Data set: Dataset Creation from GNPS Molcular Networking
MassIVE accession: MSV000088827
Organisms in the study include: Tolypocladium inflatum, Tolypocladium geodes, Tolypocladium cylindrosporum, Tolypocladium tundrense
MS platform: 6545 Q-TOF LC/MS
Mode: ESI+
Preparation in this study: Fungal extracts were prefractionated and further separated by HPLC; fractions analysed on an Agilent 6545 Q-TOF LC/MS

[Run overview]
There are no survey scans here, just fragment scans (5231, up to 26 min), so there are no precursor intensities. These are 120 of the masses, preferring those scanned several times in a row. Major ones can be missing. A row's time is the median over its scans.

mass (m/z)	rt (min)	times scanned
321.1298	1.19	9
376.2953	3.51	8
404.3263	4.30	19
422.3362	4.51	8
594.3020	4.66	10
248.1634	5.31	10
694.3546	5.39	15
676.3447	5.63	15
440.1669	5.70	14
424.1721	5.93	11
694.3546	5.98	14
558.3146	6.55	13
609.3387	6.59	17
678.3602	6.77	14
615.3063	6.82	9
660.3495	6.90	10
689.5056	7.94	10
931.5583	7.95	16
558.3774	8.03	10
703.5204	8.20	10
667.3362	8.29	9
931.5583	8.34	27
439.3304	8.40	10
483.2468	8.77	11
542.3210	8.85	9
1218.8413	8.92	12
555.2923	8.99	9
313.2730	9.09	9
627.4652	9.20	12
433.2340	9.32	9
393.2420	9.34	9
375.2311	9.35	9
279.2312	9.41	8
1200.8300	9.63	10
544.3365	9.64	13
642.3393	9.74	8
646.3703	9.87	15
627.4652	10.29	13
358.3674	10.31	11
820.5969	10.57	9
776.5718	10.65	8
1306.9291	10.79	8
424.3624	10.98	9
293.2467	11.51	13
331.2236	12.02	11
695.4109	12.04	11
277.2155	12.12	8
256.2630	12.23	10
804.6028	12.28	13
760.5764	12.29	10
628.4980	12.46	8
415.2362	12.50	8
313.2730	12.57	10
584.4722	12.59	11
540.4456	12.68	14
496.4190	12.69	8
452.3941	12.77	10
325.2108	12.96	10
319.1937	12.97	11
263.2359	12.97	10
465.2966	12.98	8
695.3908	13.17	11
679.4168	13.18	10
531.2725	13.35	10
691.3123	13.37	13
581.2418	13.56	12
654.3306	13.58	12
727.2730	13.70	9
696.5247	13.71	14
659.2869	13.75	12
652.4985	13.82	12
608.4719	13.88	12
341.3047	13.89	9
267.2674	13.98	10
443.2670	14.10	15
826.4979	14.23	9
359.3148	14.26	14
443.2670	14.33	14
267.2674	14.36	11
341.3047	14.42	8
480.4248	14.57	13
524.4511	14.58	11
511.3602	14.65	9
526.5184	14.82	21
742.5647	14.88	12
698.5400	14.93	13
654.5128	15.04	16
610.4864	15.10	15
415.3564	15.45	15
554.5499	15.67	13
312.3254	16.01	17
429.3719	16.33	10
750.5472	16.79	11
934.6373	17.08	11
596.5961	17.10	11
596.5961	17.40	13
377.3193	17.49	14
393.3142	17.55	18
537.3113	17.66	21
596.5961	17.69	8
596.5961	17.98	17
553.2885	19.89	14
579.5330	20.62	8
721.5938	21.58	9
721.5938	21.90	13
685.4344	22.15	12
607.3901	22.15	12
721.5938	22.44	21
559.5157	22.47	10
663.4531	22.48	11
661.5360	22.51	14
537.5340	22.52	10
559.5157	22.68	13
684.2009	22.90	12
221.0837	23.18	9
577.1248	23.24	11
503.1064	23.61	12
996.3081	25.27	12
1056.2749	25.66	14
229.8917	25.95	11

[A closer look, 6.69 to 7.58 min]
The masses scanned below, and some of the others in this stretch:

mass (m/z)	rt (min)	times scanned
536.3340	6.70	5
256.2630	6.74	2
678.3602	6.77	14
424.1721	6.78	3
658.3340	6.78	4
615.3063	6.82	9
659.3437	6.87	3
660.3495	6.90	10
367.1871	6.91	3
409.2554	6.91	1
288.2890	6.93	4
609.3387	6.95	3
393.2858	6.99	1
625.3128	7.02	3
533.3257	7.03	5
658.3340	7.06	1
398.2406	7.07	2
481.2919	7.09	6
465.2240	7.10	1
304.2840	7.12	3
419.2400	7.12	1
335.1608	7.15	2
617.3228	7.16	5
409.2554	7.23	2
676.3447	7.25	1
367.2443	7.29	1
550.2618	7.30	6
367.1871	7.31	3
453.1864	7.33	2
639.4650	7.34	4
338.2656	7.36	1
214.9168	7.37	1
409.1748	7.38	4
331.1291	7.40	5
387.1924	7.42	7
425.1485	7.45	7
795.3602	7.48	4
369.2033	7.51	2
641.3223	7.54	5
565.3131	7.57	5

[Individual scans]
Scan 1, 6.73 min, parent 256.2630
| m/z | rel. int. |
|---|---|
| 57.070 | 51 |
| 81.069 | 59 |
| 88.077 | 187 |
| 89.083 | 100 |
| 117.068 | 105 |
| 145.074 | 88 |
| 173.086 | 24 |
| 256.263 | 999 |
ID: Ion C16H34NO+, likely [M+H]+ of C16H33NO; structure open.

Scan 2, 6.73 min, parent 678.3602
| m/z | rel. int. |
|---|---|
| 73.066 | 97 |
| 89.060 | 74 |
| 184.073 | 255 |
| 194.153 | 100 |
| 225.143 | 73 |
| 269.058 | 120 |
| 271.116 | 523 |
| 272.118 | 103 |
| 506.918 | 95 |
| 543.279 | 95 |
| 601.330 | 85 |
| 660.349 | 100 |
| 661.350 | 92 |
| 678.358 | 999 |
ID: Losses from the precursor: H2O to 660.349. Fragments with one fitting formula: 89.060 C4H9O2+.

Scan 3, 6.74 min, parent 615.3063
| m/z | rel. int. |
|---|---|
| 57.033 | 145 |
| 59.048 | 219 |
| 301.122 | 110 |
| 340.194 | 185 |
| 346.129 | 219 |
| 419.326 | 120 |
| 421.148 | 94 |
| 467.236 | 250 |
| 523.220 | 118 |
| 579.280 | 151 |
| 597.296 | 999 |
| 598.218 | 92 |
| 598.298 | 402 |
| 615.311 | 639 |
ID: Losses from the precursor: H2O to 597.296. Fragments with one fitting formula: 57.033 C3H5O+.

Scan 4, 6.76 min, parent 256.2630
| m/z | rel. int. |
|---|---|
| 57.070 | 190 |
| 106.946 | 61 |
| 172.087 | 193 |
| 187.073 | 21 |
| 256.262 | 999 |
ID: The ion is C16H34NO+.

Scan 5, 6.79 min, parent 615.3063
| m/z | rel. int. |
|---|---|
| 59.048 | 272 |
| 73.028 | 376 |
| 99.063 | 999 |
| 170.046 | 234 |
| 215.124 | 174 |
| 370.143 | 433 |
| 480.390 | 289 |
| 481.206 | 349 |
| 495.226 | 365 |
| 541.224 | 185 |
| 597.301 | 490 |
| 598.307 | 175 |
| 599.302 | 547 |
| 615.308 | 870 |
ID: Fragments with one fitting formula: 73.028 C3H5O2+, 59.048 C3H7O+.

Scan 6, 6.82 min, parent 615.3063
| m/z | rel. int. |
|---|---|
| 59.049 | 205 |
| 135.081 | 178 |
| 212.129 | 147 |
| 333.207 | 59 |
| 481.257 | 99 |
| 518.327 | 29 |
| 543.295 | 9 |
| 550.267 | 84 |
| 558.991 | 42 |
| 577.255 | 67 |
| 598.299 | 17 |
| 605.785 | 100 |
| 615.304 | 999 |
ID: Fragments with one fitting formula: 135.081 C9H11O+, 59.049 C3H7O+.

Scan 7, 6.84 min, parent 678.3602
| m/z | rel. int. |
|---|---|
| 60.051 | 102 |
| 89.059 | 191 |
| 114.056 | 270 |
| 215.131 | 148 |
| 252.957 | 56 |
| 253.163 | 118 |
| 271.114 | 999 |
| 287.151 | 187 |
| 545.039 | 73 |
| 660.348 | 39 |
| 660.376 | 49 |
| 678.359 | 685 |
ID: Fragments with one fitting formula: 114.056 C5H8NO2+, 89.059 C4H9O2+. Possible markers: 89.059 (polyethylene glycol unit).

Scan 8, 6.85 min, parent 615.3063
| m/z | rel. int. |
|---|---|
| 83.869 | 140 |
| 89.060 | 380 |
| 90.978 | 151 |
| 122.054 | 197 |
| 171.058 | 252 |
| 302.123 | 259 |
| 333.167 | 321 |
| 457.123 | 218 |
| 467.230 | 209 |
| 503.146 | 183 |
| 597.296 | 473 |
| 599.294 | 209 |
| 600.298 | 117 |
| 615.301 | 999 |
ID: Level 4: C34H41F3N2O5 | [M+H]+.
Assigned peaks: 615.301: C34H42F3N2O5+ (precursor); 597.296: C34H40F3N2O4+ (loss of H2O); 457.123: C25H20F3O5+ (loss of C9H22N2); 171.058: C4H9F2N2O3+

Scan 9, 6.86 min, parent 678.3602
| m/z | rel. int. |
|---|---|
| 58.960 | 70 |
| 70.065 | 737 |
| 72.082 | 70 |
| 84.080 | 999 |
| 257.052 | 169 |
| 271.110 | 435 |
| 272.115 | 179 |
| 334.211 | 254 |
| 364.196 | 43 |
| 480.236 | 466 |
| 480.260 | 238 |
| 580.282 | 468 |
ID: Tentative formulas, best first: C37H53NNaO9+, score 0.17. Fragments with one fitting formula: 84.080 C5H10N+, 70.065 C4H8N+. Possible markers: 84.080 (lysine or pipecolate immonium), 70.065 (proline immonium).

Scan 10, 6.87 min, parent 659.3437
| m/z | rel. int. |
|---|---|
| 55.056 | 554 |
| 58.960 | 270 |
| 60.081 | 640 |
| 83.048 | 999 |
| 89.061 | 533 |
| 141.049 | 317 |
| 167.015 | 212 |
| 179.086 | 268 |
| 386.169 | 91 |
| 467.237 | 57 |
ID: Fragments with one fitting formula: 89.061 C4H9O2+, 60.081 C3H10N+. Possible markers: 89.061 (polyethylene glycol unit).

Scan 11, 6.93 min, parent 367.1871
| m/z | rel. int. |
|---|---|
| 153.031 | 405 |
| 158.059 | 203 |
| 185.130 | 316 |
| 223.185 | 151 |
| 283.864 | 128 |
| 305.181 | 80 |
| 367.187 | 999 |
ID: Best ion formula, uncertain: C21H28NaO4+.
Assigned peaks: 367.187: C21H28NaO4+ (precursor); 153.031: C9H6NaO+

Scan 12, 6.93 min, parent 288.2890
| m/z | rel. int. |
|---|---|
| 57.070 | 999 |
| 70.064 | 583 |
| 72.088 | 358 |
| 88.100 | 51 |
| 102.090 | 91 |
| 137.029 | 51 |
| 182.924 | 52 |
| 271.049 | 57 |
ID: The ion is C17H38NO2+. Class: Fatty Acyls.
Assigned peaks: 57.070: C4H9+

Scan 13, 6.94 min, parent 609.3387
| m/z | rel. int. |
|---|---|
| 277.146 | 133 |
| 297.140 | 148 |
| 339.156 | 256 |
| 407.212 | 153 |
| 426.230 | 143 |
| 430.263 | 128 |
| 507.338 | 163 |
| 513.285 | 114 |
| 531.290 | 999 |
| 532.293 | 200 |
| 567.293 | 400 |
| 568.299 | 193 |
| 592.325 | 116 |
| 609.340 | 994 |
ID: Losses from the precursor: C3H6 to 567.293, C6H6 to 531.290.

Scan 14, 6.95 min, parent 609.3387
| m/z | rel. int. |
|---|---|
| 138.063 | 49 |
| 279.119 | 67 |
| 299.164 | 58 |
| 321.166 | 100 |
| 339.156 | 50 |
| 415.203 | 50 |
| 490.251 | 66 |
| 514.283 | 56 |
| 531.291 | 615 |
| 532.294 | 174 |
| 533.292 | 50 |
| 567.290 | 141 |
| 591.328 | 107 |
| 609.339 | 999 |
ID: Losses from the precursor: H2O to 591.328, C3H6 to 567.290, C6H6 to 531.291.

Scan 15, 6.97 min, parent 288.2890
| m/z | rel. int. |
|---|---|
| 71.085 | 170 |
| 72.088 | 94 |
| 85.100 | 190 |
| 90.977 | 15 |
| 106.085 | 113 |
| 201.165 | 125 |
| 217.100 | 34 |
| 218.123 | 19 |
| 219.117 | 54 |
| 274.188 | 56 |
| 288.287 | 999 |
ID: Best ion formula, uncertain: C17H38NO2+.

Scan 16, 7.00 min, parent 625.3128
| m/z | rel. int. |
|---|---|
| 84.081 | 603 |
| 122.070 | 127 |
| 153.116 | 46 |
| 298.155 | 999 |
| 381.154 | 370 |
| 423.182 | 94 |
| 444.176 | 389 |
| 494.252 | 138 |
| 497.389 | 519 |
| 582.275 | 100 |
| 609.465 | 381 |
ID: Fragments with one fitting formula: 122.070 C6H8N3+, 84.081 C5H10N+. Possible markers: 84.081 (lysine or pipecolate immonium).

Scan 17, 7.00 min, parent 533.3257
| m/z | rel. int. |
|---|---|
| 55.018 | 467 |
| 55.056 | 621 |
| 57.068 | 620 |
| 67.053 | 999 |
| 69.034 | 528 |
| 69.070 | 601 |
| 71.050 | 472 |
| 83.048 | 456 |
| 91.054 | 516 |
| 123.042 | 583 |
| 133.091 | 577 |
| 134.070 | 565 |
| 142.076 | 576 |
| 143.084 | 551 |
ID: Fragments with one fitting formula: 91.054 C7H7+, 71.050 C4H7O+, 69.070 C5H9+, 69.034 C4H5O+, 55.018 C3H3O+. Possible markers: 91.054 (benzyl or tropylium).

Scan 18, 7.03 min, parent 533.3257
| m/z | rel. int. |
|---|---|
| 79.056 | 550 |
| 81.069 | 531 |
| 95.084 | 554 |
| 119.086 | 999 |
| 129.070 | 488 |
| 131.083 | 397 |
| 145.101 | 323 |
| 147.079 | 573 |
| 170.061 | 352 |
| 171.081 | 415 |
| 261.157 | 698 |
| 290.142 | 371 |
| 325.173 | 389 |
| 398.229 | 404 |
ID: Fragments with one fitting formula: 145.101 C11H13+, 129.070 C10H9+, 119.086 C9H11+.

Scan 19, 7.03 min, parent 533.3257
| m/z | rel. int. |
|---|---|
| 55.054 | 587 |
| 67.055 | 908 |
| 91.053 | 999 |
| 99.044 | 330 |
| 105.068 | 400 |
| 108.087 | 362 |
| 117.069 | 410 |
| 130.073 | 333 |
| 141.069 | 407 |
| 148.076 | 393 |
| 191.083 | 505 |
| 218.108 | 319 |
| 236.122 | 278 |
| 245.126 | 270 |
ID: Fragments with one fitting formula: 141.069 C11H9+, 67.055 C5H7+, 55.054 C4H7+.

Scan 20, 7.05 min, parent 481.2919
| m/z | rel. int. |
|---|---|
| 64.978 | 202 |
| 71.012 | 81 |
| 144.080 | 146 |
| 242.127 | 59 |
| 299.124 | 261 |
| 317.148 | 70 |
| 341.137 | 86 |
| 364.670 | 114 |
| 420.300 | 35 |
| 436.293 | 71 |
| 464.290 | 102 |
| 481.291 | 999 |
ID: Fragments with one fitting formula: 144.080 C10H10N+, 71.012 C3H3O2+.

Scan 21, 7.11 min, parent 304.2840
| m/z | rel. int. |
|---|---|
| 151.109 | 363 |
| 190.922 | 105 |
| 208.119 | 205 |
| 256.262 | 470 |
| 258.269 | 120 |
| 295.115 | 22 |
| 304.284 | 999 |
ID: Best ion formula, uncertain: C17H38NO3+.

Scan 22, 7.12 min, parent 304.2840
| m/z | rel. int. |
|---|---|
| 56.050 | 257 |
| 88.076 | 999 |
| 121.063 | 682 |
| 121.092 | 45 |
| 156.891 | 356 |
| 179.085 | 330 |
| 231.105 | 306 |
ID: Best ion formula, uncertain: C17H38NO3+. Some main peaks are unassigned, so the spectrum may be mixed.

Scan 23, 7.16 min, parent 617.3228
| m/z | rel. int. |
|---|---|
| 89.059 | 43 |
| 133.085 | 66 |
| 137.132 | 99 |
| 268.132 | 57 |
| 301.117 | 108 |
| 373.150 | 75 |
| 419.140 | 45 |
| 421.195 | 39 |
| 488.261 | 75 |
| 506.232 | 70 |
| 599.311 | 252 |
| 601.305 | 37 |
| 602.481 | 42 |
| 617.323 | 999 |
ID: Losses from the precursor: H2O to 599.311. Fragments with one fitting formula: 137.132 C10H17+, 89.059 C4H9O2+. Possible markers: 89.059 (polyethylene glycol unit).

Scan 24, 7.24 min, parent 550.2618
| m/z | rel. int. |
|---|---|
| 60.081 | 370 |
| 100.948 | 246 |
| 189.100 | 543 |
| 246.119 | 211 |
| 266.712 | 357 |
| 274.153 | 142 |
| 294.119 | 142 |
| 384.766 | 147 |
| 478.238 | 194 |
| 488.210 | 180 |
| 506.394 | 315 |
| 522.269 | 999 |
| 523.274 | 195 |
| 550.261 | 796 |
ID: Losses from the precursor: CO to 522.269. Fragments with one fitting formula: 60.081 C3H10N+.

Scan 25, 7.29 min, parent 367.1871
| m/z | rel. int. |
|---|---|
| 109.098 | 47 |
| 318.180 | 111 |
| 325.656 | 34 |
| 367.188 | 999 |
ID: Best ion formula, uncertain: C21H28NaO4+.

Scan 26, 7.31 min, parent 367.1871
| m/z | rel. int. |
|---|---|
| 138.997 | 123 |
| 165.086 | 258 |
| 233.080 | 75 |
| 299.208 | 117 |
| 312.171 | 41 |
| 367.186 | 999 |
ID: Best ion formula, uncertain: C21H28NaO4+.

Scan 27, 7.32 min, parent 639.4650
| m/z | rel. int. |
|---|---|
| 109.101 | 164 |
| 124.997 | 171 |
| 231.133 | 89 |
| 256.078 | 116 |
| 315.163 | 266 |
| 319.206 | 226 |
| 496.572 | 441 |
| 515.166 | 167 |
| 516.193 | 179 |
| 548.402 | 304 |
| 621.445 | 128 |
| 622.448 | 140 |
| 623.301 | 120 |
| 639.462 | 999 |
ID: Losses from the precursor: C3H9NO2 to 548.402. Fragments with one fitting formula: 109.101 C8H13+.

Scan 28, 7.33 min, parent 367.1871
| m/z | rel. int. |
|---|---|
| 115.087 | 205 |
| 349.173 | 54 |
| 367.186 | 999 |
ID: Best ion formula, uncertain: C21H28NaO4+. A better scan would help confirm this.

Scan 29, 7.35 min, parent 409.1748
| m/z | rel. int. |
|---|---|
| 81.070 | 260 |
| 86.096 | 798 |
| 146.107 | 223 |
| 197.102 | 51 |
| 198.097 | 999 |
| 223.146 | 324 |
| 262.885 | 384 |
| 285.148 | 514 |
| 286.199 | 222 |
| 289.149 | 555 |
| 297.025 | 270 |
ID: Best ion formula, uncertain: C21H26N2NaO5+. Another ion of the same compound would help confirm this.
Assigned peaks: 285.148: C18H21O3+ (loss of C3H5N2NaO2); 86.096: C5H12N+; 81.070: C6H9+

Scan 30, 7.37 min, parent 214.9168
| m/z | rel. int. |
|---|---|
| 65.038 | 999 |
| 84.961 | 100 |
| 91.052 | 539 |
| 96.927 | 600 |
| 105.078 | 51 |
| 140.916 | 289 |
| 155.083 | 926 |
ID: Losses from the precursor: C2H2O3 to 140.916.

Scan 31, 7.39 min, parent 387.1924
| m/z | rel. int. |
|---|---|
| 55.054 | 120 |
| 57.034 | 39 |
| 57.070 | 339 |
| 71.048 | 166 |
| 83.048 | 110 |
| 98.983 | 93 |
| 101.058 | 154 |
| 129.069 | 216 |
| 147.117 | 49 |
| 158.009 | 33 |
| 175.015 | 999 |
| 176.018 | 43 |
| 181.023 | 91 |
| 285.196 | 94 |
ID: Ion C19H32O6P+, likely [M+H]+ of C19H31O6P; structure open.
Structure candidates for C19H31O6P [M+H]+, most likely first: CC(C)(C)c1ccc(OP2(=O)OCC(CO)(CO)CO2)c(C(C)(C)C)c1 (in silico) (0.17); not listed (0.83)
Assigned peaks: 175.015: C6H8O4P+; 147.117: C11H15+; 129.069: C10H9+; 98.983: H4O4P+; 71.048: C4H7O+; 57.070: C4H9+; 55.054: C4H7+

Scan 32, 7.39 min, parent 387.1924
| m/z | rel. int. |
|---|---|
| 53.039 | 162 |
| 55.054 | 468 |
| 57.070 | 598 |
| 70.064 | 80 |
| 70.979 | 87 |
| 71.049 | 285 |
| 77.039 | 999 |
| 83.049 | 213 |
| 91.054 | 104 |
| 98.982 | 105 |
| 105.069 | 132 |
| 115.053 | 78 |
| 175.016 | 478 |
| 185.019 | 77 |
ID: Best ion formula, uncertain: C19H32O6P+.
Assigned peaks: 175.016: C6H8O4P+; 115.053: C9H7+; 105.069: C8H9+; 91.054: C7H7+; 83.049: C5H7O+; 77.039: C6H5+; 71.049: C4H7O+; 57.070: C4H9+; 55.054: C4H7+; 53.039: C4H5+

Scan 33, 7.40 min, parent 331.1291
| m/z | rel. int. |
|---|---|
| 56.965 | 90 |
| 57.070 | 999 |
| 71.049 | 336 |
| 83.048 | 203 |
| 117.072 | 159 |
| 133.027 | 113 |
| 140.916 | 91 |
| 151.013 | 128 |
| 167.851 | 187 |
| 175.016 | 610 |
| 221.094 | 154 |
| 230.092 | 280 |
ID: Fragments with one fitting formula: 71.049 C4H7O+, 57.070 C4H9+.

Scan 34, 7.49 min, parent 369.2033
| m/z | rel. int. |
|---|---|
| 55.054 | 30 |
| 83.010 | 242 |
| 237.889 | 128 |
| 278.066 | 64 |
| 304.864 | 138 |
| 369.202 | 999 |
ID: Best ion formula, uncertain: C21H30NaO4+.

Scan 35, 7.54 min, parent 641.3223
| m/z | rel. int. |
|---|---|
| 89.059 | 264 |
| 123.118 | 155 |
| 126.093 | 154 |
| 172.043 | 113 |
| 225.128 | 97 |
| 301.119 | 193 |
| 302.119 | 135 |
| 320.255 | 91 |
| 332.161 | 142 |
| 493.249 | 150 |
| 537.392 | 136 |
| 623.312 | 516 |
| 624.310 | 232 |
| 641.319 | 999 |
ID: Losses from the precursor: H2O to 623.312. Fragments with one fitting formula: 89.059 C4H9O2+. Possible markers: 89.059 (polyethylene glycol unit).

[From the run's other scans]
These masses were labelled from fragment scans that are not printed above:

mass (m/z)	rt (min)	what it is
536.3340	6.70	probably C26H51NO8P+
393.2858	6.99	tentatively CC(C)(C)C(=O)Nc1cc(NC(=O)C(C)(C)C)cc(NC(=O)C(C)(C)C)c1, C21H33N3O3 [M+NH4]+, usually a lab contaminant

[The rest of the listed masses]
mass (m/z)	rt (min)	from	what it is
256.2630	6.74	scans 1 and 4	probably C16H33NO [M+H]+
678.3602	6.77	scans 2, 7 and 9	not assigned
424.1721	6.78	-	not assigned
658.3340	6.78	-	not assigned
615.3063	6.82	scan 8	probably C34H41F3N2O5 [M+H]+
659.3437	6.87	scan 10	not assigned
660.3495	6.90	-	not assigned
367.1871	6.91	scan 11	tentatively C21H28NaO4+
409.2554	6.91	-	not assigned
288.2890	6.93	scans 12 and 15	C17H38NO2+
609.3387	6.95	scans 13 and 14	not assigned
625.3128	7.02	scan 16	not assigned
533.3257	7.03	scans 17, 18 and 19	not assigned
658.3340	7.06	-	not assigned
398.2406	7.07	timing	probably [M+Na]+ of the molecule that gives 393.2858 (C21H33N3O3), usually a lab contaminant
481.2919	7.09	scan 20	not assigned
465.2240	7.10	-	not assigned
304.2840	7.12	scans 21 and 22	tentatively C17H38NO3+
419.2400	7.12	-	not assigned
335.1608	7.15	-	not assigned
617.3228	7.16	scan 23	not assigned
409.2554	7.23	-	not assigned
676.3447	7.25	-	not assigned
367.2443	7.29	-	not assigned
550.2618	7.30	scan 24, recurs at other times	not assigned (perhaps background, or a peak's tail)
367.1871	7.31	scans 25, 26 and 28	tentatively C21H28NaO4+
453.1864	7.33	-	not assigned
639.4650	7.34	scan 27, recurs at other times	not assigned (perhaps background, or a peak's tail)
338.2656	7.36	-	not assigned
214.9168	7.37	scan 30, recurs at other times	not assigned (perhaps background, or a peak's tail)
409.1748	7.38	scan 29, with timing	tentatively C21H26N2NaO5+, though it may just be [M+Na]+ of the molecule that gives 387.1924 (C19H31O6P)
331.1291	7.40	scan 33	not assigned
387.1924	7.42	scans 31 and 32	probably C19H31O6P [M+H]+
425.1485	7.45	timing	probably [M+K]+ of the molecule that gives 387.1924 (C19H31O6P)
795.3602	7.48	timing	probably [2M+Na]+ of the molecule that gives 387.1924 (C19H31O6P)
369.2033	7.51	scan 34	tentatively C21H30NaO4+
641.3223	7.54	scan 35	not assigned
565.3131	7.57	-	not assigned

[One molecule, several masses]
- At 6.99 min, 2 masses probably come from one molecule, tentatively CC(C)(C)C(=O)Nc1cc(NC(=O)C(C)(C)C)cc(NC(=O)C(C)(C)C)c1 (C21H33N3O3), usually a lab contaminant: 393.2858 [M+NH4]+ and 398.2406 [M+Na]+.
- At 7.42 min, 3 masses probably come from one molecule, C19H31O6P: 387.1924 [M+H]+, 425.1485 [M+K]+ and 795.3602 [2M+Na]+.